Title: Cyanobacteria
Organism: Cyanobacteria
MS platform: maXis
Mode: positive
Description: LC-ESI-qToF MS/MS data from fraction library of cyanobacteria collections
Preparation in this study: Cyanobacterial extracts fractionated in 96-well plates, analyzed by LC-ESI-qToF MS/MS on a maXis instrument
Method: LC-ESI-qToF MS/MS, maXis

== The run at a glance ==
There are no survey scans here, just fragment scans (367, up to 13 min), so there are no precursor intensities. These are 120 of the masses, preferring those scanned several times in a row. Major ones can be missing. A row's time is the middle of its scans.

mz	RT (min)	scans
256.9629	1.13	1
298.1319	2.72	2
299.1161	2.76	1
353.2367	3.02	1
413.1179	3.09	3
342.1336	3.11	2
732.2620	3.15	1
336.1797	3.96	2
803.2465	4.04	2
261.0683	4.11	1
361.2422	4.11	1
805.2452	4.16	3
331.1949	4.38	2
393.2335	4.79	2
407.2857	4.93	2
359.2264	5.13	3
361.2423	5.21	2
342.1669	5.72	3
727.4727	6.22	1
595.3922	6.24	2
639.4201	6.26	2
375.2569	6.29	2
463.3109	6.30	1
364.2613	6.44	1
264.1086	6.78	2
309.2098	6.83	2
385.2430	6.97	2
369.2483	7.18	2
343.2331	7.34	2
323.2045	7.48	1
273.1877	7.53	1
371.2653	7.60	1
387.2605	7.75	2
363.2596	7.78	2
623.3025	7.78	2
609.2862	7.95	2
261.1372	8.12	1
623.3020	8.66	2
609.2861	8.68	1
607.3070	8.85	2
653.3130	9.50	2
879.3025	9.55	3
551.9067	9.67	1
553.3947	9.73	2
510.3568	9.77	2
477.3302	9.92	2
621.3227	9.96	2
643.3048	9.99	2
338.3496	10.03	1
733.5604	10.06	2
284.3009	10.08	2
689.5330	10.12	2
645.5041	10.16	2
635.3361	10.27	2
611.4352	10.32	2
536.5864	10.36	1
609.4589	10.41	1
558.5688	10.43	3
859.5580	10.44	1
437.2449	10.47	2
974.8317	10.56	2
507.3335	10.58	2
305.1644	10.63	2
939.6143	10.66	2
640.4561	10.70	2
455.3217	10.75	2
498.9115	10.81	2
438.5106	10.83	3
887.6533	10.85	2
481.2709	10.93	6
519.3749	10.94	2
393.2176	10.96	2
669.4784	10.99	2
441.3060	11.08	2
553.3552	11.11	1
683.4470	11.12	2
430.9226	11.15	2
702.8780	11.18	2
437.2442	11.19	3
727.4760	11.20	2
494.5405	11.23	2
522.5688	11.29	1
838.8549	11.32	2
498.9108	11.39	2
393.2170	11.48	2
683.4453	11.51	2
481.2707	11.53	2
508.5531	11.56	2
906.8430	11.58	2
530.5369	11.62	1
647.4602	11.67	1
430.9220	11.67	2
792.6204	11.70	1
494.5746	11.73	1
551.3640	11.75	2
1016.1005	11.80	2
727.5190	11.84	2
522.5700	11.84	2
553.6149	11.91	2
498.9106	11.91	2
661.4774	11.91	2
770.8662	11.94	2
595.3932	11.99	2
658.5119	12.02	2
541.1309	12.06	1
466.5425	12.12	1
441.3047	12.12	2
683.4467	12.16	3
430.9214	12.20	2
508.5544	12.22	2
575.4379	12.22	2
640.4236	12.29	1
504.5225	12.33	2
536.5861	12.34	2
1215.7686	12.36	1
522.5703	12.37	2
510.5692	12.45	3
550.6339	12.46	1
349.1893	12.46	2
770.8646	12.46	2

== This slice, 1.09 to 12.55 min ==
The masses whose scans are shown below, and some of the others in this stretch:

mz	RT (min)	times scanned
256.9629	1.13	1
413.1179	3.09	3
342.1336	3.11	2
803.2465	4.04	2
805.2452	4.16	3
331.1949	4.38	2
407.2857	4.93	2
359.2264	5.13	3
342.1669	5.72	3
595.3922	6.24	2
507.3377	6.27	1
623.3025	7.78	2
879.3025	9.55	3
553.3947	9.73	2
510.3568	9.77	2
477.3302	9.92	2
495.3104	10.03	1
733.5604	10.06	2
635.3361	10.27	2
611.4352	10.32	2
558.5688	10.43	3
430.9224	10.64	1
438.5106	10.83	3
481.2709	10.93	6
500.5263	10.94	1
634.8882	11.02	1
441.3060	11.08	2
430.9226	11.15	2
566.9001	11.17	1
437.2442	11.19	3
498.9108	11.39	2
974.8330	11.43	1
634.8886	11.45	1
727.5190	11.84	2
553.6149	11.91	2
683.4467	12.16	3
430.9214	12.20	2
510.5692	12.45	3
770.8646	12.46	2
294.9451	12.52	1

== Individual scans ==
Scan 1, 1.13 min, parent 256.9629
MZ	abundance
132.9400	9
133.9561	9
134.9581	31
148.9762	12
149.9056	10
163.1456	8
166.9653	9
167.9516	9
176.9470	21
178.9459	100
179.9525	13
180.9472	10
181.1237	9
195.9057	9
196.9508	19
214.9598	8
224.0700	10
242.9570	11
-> Likely inorganic or metal-containing ion. This scan alone may not settle the call.

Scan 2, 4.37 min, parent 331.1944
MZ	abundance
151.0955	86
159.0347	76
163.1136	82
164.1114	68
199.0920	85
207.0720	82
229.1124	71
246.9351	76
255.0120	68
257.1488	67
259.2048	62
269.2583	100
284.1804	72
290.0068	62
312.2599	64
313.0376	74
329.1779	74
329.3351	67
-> Tentative composition C20H27O4+. This scan alone may not settle the call.

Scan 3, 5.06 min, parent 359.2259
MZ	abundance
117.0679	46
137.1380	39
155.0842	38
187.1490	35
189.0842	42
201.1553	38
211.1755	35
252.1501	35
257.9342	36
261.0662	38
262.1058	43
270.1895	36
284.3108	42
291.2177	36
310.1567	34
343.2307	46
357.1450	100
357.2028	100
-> Tentative composition C22H31O4+. This scan alone may not settle the call.

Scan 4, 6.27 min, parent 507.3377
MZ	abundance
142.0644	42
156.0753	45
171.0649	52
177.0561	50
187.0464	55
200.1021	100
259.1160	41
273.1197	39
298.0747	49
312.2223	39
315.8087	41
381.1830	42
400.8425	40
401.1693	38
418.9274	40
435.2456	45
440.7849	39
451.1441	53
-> Tentative composition C29H47O7+. This scan alone may not settle the call.

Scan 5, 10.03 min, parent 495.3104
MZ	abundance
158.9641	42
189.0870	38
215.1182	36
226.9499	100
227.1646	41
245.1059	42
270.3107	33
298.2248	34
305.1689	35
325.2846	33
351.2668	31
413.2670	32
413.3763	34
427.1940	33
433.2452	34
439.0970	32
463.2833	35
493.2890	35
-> Tentative composition C29H44NaO5+. This ion alone may not settle the call.

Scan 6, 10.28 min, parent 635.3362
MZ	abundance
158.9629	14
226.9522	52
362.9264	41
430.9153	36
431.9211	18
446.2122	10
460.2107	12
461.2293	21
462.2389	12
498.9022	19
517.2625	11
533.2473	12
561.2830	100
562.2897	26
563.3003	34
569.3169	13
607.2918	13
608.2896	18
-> Tentative composition C30H47N6O9+. The call may need more than this one scan.

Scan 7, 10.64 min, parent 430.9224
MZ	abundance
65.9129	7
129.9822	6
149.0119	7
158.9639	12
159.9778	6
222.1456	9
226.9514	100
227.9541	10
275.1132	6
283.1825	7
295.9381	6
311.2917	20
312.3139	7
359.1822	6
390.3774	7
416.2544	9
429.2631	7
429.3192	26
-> Likely inorganic or metal-containing ion. This scan alone may not settle the call.

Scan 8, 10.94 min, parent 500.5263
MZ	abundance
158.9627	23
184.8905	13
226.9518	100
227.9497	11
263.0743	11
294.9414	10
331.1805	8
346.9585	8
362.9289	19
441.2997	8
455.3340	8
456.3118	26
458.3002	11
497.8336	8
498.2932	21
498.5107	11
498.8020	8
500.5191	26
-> Likely inorganic or metal-containing ion. This scan alone may not settle the call.

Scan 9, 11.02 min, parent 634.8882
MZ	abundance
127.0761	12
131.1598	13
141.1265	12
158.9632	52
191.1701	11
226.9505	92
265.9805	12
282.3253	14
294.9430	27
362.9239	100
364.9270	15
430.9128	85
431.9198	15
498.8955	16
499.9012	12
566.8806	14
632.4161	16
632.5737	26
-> Likely inorganic or metal-containing ion. This scan alone may not settle the call.

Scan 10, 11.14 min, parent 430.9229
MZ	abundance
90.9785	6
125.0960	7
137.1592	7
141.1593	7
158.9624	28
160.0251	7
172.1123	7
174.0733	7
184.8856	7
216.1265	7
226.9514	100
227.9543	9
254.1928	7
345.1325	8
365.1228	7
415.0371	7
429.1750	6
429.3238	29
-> Likely inorganic or metal-containing ion. This scan alone may not settle the call.

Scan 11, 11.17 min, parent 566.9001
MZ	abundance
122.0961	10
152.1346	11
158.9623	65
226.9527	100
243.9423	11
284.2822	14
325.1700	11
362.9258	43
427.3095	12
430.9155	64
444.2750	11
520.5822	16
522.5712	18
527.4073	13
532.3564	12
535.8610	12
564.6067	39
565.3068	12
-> Likely inorganic or metal-containing ion. This scan alone may not settle the call.

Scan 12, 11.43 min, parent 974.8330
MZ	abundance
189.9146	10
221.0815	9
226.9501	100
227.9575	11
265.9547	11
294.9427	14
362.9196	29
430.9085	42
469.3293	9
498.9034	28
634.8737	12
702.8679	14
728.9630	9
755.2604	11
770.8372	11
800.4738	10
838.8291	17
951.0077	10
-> Tentative composition C58H113NNaO8+. This ion alone may not settle the call. Much of the strong signal is not assigned to this ion.

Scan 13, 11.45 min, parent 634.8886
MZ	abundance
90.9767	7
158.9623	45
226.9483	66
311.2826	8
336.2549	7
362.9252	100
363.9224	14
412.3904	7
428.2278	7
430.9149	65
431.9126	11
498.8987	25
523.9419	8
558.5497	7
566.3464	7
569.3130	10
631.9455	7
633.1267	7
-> Likely inorganic or metal-containing ion.

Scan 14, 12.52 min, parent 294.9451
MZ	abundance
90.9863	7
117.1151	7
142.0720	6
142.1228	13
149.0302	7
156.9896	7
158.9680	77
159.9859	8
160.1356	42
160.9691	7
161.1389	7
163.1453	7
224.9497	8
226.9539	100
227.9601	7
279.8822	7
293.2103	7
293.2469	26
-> Likely inorganic or metal-containing ion.

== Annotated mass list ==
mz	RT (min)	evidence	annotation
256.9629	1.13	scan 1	probably an inorganic or metal-containing ion
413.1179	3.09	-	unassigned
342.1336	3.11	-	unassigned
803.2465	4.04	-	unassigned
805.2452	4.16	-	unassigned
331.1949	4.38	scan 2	tentatively C20H27O4+
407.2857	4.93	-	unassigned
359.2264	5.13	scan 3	tentatively C22H31O4+
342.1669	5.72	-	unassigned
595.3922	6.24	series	probably an ethoxylated polymer, one of a series 44.026 Da apart in neutral mass
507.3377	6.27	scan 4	tentatively C29H47O7+, in a PEG-type series, so probably a contaminant
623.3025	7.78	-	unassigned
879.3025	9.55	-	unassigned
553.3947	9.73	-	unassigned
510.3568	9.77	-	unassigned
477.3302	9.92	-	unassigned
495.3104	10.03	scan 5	tentatively C29H44NaO5+
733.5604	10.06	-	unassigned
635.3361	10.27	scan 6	tentatively C30H47N6O9+
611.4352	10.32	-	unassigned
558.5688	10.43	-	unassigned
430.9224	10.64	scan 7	probably an inorganic or metal-containing ion
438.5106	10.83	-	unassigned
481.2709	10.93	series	probably an ethoxylated polymer, one of a series 44.026 Da apart in neutral mass
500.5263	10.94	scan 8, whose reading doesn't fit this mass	unassigned
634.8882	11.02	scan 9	probably an inorganic or metal-containing ion
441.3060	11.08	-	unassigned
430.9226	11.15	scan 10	probably an inorganic or metal-containing ion
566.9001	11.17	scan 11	probably an inorganic or metal-containing ion
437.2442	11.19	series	probably an ethoxylated polymer, one of a series 44.026 Da apart in neutral mass
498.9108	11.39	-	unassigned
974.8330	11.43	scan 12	tentatively C58H113NNaO8+ (the spectrum may be mixed)
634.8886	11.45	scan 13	probably an inorganic or metal-containing ion
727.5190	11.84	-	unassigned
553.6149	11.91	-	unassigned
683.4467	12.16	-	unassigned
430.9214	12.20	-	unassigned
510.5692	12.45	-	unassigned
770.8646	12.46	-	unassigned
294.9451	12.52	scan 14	probably an inorganic or metal-containing ion